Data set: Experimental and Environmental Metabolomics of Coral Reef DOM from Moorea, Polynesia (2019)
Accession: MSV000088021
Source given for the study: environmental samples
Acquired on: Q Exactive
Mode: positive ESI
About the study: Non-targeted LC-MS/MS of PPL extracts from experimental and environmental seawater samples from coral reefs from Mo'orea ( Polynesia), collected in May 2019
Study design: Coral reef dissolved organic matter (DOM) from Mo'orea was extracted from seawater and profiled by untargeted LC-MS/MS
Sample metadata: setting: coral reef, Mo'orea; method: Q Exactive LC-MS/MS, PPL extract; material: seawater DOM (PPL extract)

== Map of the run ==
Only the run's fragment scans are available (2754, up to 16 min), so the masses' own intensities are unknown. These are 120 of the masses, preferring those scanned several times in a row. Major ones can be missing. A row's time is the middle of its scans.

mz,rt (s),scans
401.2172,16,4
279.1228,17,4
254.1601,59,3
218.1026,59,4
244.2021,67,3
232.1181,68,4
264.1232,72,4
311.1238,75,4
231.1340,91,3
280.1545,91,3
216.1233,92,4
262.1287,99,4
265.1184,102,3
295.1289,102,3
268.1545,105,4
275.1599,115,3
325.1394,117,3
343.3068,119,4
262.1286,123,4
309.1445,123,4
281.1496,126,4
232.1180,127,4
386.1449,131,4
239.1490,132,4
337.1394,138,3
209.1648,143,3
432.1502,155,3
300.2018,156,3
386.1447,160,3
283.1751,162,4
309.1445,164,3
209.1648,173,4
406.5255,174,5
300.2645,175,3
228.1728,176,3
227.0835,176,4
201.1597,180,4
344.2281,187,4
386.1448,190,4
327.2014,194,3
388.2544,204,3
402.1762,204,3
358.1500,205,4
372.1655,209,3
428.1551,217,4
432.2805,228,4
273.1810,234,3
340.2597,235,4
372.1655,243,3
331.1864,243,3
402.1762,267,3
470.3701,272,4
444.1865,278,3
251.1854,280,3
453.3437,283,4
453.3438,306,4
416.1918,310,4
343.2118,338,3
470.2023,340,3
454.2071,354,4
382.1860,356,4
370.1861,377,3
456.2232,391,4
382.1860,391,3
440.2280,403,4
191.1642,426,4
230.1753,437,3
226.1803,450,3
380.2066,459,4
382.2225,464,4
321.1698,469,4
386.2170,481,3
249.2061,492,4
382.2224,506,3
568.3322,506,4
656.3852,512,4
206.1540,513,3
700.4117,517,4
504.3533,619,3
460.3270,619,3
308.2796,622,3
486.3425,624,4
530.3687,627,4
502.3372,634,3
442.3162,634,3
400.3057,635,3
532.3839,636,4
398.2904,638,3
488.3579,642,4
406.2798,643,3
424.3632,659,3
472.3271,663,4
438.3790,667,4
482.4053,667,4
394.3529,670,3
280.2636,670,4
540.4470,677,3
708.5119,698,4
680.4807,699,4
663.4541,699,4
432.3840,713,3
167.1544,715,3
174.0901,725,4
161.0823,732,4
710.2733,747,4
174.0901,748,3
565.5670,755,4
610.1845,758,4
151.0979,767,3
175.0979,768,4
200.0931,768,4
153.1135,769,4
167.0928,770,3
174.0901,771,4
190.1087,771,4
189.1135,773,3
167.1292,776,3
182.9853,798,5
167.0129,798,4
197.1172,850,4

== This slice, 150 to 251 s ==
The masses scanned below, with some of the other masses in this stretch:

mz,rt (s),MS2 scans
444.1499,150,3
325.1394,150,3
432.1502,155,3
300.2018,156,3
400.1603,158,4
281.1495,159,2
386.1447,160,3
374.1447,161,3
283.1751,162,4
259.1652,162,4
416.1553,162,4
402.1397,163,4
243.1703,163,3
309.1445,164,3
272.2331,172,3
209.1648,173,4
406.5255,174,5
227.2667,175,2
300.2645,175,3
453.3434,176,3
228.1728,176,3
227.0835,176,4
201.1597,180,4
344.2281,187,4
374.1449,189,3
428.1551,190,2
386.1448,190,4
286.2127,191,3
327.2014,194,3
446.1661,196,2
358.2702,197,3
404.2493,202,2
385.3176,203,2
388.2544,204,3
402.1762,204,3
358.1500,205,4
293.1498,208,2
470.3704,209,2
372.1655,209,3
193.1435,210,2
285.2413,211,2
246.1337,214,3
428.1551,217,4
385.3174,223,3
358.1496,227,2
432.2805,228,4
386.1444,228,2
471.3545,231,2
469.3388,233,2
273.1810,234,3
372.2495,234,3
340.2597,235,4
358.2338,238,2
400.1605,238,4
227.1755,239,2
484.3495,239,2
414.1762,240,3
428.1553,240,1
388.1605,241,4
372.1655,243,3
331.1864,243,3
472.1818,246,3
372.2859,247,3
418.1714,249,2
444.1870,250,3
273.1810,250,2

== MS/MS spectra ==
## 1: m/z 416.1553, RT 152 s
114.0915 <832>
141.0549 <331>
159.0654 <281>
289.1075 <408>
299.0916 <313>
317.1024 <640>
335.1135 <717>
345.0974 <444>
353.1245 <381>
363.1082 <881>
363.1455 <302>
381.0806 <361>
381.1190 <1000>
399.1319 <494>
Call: Composition C18H26NO10+; not identified further.
Assigned peaks: 141.0549: C7H9O3+ | 159.0654: C7H11O4+ | 289.1075: C16H17O5+ | 299.0916: C17H15O5+ | 317.1024: C17H17O6+ | 335.1135: C17H19O7+ | 345.0974: C18H17O7+ | 353.1245: C17H21O8+ | 363.1082: C18H19O8+ | 381.1190: C18H21O9+

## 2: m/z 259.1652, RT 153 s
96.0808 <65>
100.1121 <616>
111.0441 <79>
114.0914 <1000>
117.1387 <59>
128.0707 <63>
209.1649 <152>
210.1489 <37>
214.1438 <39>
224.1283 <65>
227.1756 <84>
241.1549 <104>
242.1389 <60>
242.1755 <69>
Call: Ion C12H23N2O4+, likely [M+H]+ of C12H22N2O4; structure open. Class: Fatty Acyls.
Assigned peaks: 96.0808: C6H10N+ | 100.1121: C6H14N+ | 111.0441: C6H7O2+ | 114.0914: C6H12NO+ | 117.1387: C6H17N2+ | 128.0707: C6H10NO2+ | 224.1283: C12H18NO3+ | 241.1549: C12H21N2O3+ | 242.1389: C12H20NO4+

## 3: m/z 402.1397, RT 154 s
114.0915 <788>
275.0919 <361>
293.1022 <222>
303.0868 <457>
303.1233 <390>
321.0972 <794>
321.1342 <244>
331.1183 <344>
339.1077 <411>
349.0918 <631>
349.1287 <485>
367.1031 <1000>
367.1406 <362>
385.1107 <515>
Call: Composition C17H24NO10+; not identified further.
Assigned peaks: 275.0919: C15H15O5+ | 293.1022: C15H17O6+ | 303.0868: C16H15O6+ | 321.0972: C16H17O7+ | 339.1077: C16H19O8+ | 349.0918: C17H17O8+ | 367.1031: C17H19O9+

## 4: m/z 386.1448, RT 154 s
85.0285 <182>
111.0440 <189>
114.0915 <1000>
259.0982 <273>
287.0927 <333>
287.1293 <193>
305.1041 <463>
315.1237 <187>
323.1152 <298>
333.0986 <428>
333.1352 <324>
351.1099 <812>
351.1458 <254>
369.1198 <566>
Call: Composition C17H24NO9+; not identified further.
Assigned peaks: 85.0285: C4H5O2+ | 111.0440: C6H7O2+ | 287.0927: C16H15O5+

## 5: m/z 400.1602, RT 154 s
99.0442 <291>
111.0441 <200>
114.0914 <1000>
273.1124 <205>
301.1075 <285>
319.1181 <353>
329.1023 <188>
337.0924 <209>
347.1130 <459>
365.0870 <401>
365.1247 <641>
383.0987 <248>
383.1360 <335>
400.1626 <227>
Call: Composition C18H26NO9+; not identified further.
Assigned peaks: 99.0442: C5H7O2+ | 111.0441: C6H7O2+ | 273.1124: C16H17O4+ | 301.1075: C17H17O5+ | 319.1181: C17H19O6+ | 329.1023: C18H17O6+ | 337.0924: C16H17O8+ | 347.1130: C18H19O7+ | 365.1247: C18H21O8+ | 400.1626: C18H26NO9+ precursor

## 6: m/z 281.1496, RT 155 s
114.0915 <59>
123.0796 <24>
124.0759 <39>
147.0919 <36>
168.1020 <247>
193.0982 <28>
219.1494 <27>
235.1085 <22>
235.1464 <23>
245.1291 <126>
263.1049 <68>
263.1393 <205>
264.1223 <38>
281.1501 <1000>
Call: Composition C14H21N2O4+; not identified further.
Assigned peaks: 114.0915: C6H12NO+ | 123.0796: C8H11O+ | 124.0759: C7H10NO+ | 147.0919: C9H11N2+ | 168.1020: C9H14NO2+ | 193.0982: C10H13N2O2+ | 219.1494: C13H19N2O+ | 235.1085: C12H15N2O3+ | 245.1291: C14H17N2O2+ | 263.1393: C14H19N2O3+ | 264.1223: C14H18NO4+ | 281.1501: C14H21N2O4+ precursor

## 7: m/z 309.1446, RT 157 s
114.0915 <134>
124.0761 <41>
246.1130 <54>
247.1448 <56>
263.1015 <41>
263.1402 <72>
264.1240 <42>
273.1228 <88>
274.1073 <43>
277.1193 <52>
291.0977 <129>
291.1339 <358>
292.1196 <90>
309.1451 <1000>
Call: Composition C15H21N2O5+; not identified further.
Assigned peaks: 114.0915: C6H12NO+ | 124.0761: C7H10NO+ | 246.1130: C14H16NO3+ | 247.1448: C14H19N2O2+ | 263.1402: C14H19N2O3+ | 264.1240: C14H18NO4+ | 273.1228: C15H17N2O3+ | 274.1073: C15H16NO4+ | 277.1193: C14H17N2O4+ | 291.1339: C15H19N2O4+ | 309.1451: C15H21N2O5+ precursor

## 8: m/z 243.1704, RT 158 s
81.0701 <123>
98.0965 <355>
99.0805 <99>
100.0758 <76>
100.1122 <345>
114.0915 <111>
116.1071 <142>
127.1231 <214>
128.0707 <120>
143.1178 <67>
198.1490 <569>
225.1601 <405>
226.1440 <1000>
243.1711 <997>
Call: Ion C12H23N2O3+, likely [M+H]+ of C12H22N2O3; structure open.
Assigned peaks: 81.0701: C6H9+ | 98.0965: C6H12N+ | 99.0805: C6H11O+ | 100.0758: C5H10NO+ | 100.1122: C6H14N+ | 114.0915: C6H12NO+ | 116.1071: C6H14NO+ | 127.1231: C7H15N2+ | 128.0707: C6H10NO2+ | 143.1178: C7H15N2O+ | 198.1490: C11H20NO2+ | 225.1601: C12H21N2O2+ | 226.1440: C12H20NO3+ | 243.1711: C12H23N2O3+ precursor

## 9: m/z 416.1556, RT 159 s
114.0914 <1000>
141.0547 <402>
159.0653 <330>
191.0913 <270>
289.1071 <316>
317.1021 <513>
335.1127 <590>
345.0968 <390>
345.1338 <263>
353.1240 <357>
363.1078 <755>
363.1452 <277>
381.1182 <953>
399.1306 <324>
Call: Composition C18H26NO10+; not identified further.
Assigned peaks: 141.0547: C7H9O3+ | 159.0653: C7H11O4+ | 191.0913: C8H15O5+ | 289.1071: C16H17O5+ | 317.1021: C17H17O6+ | 335.1127: C17H19O7+ | 345.0968: C18H17O7+ | 353.1240: C17H21O8+ | 363.1078: C18H19O8+ | 381.1182: C18H21O9+

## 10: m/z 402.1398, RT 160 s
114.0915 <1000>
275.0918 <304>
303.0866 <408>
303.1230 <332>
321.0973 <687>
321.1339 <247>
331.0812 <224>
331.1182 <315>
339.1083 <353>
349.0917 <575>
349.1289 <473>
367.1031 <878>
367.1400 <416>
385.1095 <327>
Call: Composition C17H24NO10+; not identified further.
Assigned peaks: 275.0918: C15H15O5+ | 303.0866: C16H15O6+ | 321.0973: C16H17O7+ | 331.0812: C17H15O7+ | 339.1083: C16H19O8+ | 349.0917: C17H17O8+ | 367.1031: C17H19O9+

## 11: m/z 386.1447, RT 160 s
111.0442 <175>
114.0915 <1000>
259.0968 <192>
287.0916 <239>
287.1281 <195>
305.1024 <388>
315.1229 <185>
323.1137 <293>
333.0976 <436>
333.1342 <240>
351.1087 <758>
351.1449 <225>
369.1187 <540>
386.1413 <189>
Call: Composition C17H24NO9+; not identified further.
Assigned peaks: 111.0442: C6H7O2+ | 259.0968: C15H15O4+ | 287.0916: C16H15O5+ | 305.1024: C16H17O6+ | 323.1137: C16H19O7+ | 333.0976: C17H17O7+ | 351.1087: C17H19O8+ | 369.1187: C17H21O9+ | 386.1413: C17H24NO9+ precursor

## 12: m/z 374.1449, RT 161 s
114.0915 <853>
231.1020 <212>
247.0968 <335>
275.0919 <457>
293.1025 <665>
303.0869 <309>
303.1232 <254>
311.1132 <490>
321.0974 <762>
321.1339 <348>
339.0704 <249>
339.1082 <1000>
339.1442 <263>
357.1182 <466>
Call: Composition C16H24NO9+; not identified further.
Assigned peaks: 231.1020: C14H15O3+ | 247.0968: C14H15O4+ | 275.0919: C15H15O5+ | 293.1025: C15H17O6+ | 303.0869: C16H15O6+ | 311.1132: C15H19O7+ | 321.0974: C16H17O7+ | 339.1082: C16H19O8+ | 357.1182: C16H21O9+

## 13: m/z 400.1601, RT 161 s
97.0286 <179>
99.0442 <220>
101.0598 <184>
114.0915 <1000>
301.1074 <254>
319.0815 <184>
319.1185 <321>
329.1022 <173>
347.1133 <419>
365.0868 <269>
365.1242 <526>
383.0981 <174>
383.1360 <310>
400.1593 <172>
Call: Composition C18H26NO9+; not identified further.
Assigned peaks: 97.0286: C5H5O2+ | 99.0442: C5H7O2+ | 101.0598: C5H9O2+ | 301.1074: C17H17O5+ | 319.0815: C16H15O7+ | 319.1185: C17H19O6+ | 329.1022: C18H17O6+ | 347.1133: C18H19O7+ | 365.1242: C18H21O8+ | 400.1593: C18H26NO9+ precursor

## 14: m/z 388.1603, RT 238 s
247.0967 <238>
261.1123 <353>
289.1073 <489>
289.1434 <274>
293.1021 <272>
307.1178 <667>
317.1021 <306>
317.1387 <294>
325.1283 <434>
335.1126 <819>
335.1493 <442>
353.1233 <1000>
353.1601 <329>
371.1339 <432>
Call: Ion C17H26NO9+, likely [M+NH4]+ of C17H22O9; structure open. Class: Prenol lipids.
Assigned peaks: 247.0967: C14H15O4+ | 261.1123: C15H17O4+ | 289.1073: C16H17O5+ | 293.1021: C15H17O6+ | 307.1178: C16H19O6+ | 317.1021: C17H17O6+ | 325.1283: C16H21O7+ | 335.1126: C17H19O7+ | 353.1233: C17H21O8+ | 371.1339: C17H23O9+

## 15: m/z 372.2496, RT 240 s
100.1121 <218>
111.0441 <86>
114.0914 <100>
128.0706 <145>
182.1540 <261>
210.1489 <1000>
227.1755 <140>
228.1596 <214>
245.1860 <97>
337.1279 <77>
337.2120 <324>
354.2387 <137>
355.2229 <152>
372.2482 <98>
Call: Ion C18H34N3O5+, likely [M+H]+ of C18H33N3O5; structure open.
Assigned peaks: 100.1121: C6H14N+ | 111.0441: C6H7O2+ | 114.0914: C6H12NO+ | 128.0706: C6H10NO2+ | 182.1540: C11H20NO+ | 210.1489: C12H20NO2+ | 227.1755: C12H23N2O2+ | 228.1596: C12H22NO3+ | 245.1860: C12H25N2O3+ | 337.2120: C18H29N2O4+ | 354.2387: C18H32N3O4+ | 355.2229: C18H31N2O5+ | 372.2482: C18H34N3O5+ precursor

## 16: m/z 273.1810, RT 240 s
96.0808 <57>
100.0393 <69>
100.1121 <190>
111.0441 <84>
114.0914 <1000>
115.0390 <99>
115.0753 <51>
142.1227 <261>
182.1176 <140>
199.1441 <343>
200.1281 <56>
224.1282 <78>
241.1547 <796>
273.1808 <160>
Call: Ion C13H25N2O4+, likely [M+H]+ of C13H24N2O4; structure open. Class: Fatty Acyls.
Chance of each structure for C13H24N2O4 [M+H]+: CC(=O)NCCCCNC(=O)CCCCCC(=O)O (in silico), p=15% | not listed, p=85%
Assigned peaks: 96.0808: C6H10N+ | 100.0393: C4H6NO2+ | 100.1121: C6H14N+ | 111.0441: C6H7O2+ | 114.0914: C6H12NO+ | 115.0390: C5H7O3+ | 115.0753: C6H11O2+ | 142.1227: C8H16NO+ | 182.1176: C10H16NO2+ | 199.1441: C10H19N2O2+ | 200.1281: C10H18NO3+ | 224.1282: C12H18NO3+ | 241.1547: C12H21N2O3+ | 273.1808: C13H25N2O4+ precursor

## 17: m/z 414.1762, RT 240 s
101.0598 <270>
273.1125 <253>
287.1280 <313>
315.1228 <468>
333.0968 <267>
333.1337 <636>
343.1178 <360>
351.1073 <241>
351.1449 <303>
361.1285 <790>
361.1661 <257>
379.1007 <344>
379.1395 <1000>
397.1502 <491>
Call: Ion C19H28NO9+, likely [M+NH4]+ of C19H24O9; structure open.
Assigned peaks: 101.0598: C5H9O2+ | 273.1125: C16H17O4+ | 287.1280: C17H19O4+ | 315.1228: C18H19O5+ | 333.0968: C17H17O7+ | 333.1337: C18H21O6+ | 343.1178: C19H19O6+ | 351.1073: C17H19O8+ | 351.1449: C18H23O7+ | 361.1285: C19H21O7+ | 379.1395: C19H23O8+ | 397.1502: C19H25O9+

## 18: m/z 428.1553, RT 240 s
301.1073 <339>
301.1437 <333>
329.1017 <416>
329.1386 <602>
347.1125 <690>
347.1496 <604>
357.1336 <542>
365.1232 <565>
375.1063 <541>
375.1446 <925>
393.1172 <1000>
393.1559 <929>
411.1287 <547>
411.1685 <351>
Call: Ion C19H26NO10+, likely [M+NH4]+ of C19H22O10; structure open.
Assigned peaks: 301.1073: C17H17O5+ | 301.1437: C18H21O4+ | 329.1017: C18H17O6+ | 347.1125: C18H19O7+ | 365.1232: C18H21O8+ | 393.1172: C19H21O9+ | 411.1287: C19H23O10+

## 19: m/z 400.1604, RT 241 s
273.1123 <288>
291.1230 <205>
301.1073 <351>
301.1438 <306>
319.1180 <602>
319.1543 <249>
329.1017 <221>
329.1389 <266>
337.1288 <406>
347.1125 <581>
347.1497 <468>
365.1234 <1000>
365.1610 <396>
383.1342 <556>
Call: Ion C18H26NO9+, likely [M+NH4]+ of C18H22O9; structure open.
Assigned peaks: 273.1123: C16H17O4+ | 291.1230: C16H19O5+ | 301.1073: C17H17O5+ | 319.1180: C17H19O6+ | 329.1017: C18H17O6+ | 337.1288: C17H21O7+ | 347.1125: C18H19O7+ | 365.1234: C18H21O8+ | 383.1342: C18H23O9+

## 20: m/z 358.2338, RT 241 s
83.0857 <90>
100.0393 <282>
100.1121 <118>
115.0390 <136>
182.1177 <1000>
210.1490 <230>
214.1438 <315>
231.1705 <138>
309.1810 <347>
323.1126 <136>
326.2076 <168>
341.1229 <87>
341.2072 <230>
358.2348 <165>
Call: Ion C17H32N3O5+, likely [M+H]+ of C17H31N3O5; structure open.
Assigned peaks: 83.0857: C6H11+ | 100.0393: C4H6NO2+ | 100.1121: C6H14N+ | 115.0390: C5H7O3+ | 182.1177: C10H16NO2+ | 210.1490: C12H20NO2+ | 214.1438: C11H20NO3+ | 231.1705: C11H23N2O3+ | 309.1810: C16H25N2O4+ | 326.2076: C16H28N3O4+ | 341.2072: C17H29N2O5+ | 358.2348: C17H32N3O5+ precursor

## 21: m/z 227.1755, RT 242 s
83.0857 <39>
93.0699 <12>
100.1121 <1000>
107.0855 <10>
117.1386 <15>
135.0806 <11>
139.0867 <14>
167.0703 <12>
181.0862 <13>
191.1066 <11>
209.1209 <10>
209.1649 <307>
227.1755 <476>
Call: Composition C12H23N2O2+; not identified further.
Assigned peaks: 100.1121: C6H14N+ | 209.1649: C12H21N2O+ | 227.1755: C12H23N2O2+ precursor

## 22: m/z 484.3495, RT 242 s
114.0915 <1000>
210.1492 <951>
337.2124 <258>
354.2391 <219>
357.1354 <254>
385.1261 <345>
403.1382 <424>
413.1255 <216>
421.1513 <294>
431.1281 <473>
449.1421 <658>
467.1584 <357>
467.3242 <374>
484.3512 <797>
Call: Composition C24H46N5O5+; not identified further. This scan alone may not settle the call.

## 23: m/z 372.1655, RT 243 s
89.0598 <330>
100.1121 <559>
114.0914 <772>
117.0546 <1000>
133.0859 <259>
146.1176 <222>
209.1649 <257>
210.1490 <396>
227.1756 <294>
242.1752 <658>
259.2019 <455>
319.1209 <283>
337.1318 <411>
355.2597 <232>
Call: Composition C17H26NO8+; not identified further.
Assigned peaks: 89.0598: C4H9O2+ | 117.0546: C5H9O3+ | 133.0859: C6H13O3+ | 210.1490: C12H20NO2+ | 242.1752: C13H24NO3+

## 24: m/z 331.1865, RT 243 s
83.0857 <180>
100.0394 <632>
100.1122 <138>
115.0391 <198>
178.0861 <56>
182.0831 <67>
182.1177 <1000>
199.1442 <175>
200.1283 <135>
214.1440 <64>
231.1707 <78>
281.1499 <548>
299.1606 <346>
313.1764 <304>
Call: Ion C15H27N2O6+, likely [M+H]+ of C15H26N2O6; structure open.
Assigned peaks: 83.0857: C6H11+ | 100.0394: C4H6NO2+ | 100.1122: C6H14N+ | 115.0391: C5H7O3+ | 178.0861: C10H12NO2+ | 182.1177: C10H16NO2+ | 199.1442: C10H19N2O2+ | 200.1283: C10H18NO3+ | 214.1440: C11H20NO3+ | 231.1707: C11H23N2O3+ | 281.1499: C14H21N2O4+ | 299.1606: C14H23N2O5+ | 313.1764: C15H25N2O5+

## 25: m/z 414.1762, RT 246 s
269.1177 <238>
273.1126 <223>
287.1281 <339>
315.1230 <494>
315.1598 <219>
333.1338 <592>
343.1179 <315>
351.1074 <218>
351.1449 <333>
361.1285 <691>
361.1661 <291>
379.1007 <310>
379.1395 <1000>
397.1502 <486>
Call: Ion C19H28NO9+, likely [M+NH4]+ of C19H24O9; structure open.
Assigned peaks: 269.1177: C17H17O3+ | 273.1126: C16H17O4+ | 287.1281: C17H19O4+ | 315.1230: C18H19O5+ | 333.1338: C18H21O6+ | 343.1179: C19H19O6+ | 351.1074: C17H19O8+ | 351.1449: C18H23O7+ | 361.1285: C19H21O7+ | 379.1395: C19H23O8+ | 397.1502: C19H25O9+

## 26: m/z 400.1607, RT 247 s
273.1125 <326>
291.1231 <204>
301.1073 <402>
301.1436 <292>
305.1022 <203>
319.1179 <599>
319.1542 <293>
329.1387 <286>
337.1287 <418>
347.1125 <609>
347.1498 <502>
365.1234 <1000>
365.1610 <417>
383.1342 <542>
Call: Composition C18H26NO9+; not identified further.
Assigned peaks: 273.1125: C16H17O4+ | 291.1231: C16H19O5+ | 301.1073: C17H17O5+ | 305.1022: C16H17O6+ | 319.1179: C17H19O6+ | 337.1287: C17H21O7+ | 347.1125: C18H19O7+ | 365.1234: C18H21O8+ | 383.1342: C18H23O9+

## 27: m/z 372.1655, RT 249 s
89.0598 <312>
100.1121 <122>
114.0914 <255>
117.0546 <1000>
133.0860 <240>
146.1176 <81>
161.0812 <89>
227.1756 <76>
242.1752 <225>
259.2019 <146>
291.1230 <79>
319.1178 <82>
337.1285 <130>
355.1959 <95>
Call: Composition C17H26NO8+; not identified further.
Assigned peaks: 89.0598: C4H9O2+ | 117.0546: C5H9O3+ | 133.0860: C6H13O3+ | 161.0812: C7H13O4+ | 242.1752: C13H24NO3+ | 291.1230: C16H19O5+ | 319.1178: C17H19O6+ | 337.1285: C17H21O7+

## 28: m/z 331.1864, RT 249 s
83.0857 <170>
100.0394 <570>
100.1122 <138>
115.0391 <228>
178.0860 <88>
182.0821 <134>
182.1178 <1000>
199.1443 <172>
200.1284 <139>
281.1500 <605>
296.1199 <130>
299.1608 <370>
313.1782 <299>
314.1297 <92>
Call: Ion C15H27N2O6+, likely [M+H]+ of C15H26N2O6; structure open.
Assigned peaks: 83.0857: C6H11+ | 100.0394: C4H6NO2+ | 100.1122: C6H14N+ | 115.0391: C5H7O3+ | 178.0860: C10H12NO2+ | 182.0821: C9H12NO3+ | 182.1178: C10H16NO2+ | 199.1443: C10H19N2O2+ | 200.1284: C10H18NO3+ | 281.1500: C14H21N2O4+ | 299.1608: C14H23N2O5+

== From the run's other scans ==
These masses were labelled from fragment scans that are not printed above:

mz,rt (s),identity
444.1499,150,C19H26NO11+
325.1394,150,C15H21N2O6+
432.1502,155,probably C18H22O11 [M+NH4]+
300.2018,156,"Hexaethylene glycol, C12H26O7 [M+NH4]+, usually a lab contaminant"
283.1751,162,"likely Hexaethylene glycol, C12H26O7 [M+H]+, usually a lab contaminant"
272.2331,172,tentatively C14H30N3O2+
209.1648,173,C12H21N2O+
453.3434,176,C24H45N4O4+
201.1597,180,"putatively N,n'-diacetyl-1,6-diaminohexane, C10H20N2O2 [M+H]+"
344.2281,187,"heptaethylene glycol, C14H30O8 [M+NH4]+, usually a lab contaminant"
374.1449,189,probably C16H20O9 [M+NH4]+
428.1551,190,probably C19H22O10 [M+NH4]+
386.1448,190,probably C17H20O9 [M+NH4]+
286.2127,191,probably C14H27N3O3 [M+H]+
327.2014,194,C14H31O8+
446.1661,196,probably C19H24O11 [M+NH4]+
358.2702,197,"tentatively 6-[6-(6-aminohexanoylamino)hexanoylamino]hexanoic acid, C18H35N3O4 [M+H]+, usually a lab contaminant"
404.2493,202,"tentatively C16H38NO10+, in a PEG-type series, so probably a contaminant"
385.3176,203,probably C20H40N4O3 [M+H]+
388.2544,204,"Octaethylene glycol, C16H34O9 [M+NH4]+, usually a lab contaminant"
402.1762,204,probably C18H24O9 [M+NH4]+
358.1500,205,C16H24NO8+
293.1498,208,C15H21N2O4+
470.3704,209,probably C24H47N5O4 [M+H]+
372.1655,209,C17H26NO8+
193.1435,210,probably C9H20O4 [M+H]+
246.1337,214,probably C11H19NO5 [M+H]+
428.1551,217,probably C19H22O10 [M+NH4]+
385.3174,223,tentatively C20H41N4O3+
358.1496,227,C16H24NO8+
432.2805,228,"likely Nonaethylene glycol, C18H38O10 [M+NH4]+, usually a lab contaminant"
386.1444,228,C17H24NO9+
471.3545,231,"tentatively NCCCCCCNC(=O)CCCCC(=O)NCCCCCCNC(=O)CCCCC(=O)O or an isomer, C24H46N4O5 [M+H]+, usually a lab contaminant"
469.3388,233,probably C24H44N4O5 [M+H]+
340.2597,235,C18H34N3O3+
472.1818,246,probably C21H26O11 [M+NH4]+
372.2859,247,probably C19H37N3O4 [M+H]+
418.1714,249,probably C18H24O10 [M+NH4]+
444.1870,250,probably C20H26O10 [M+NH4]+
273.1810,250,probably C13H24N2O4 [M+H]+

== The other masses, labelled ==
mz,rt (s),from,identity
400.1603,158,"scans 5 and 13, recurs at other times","C18H26NO9+ (perhaps background, or a peak's tail)"
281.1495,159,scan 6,C14H21N2O4+
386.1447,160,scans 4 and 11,C17H24NO9+
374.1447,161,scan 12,C16H24NO9+
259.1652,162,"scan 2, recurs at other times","probably C12H22N2O4 [M+H]+ (perhaps background, or a peak's tail)"
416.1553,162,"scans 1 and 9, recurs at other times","C18H26NO10+ (perhaps background, or a peak's tail)"
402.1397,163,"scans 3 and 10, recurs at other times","C17H24NO10+ (perhaps background, or a peak's tail)"
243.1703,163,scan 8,probably C12H22N2O3 [M+H]+
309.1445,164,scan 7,C15H21N2O5+
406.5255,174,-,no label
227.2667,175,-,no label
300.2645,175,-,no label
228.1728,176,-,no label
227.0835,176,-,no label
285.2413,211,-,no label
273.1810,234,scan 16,probably C13H24N2O4 [M+H]+
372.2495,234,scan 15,probably C18H33N3O5 [M+H]+
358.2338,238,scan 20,probably C17H31N3O5 [M+H]+
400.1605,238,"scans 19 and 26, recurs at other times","probably C18H22O9 [M+NH4]+ (perhaps background, or a peak's tail)"
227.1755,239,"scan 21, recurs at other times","C12H23N2O2+ (perhaps background, or a peak's tail)"
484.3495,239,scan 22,probably C24H46N5O5+
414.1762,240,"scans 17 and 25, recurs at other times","probably C19H24O9 [M+NH4]+ (perhaps background, or a peak's tail)"
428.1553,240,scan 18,probably C19H22O10 [M+NH4]+
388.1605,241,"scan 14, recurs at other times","probably C17H22O9 [M+NH4]+ (perhaps background, or a peak's tail)"
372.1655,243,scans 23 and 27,C17H26NO8+
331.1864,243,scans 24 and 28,probably C15H26N2O6 [M+H]+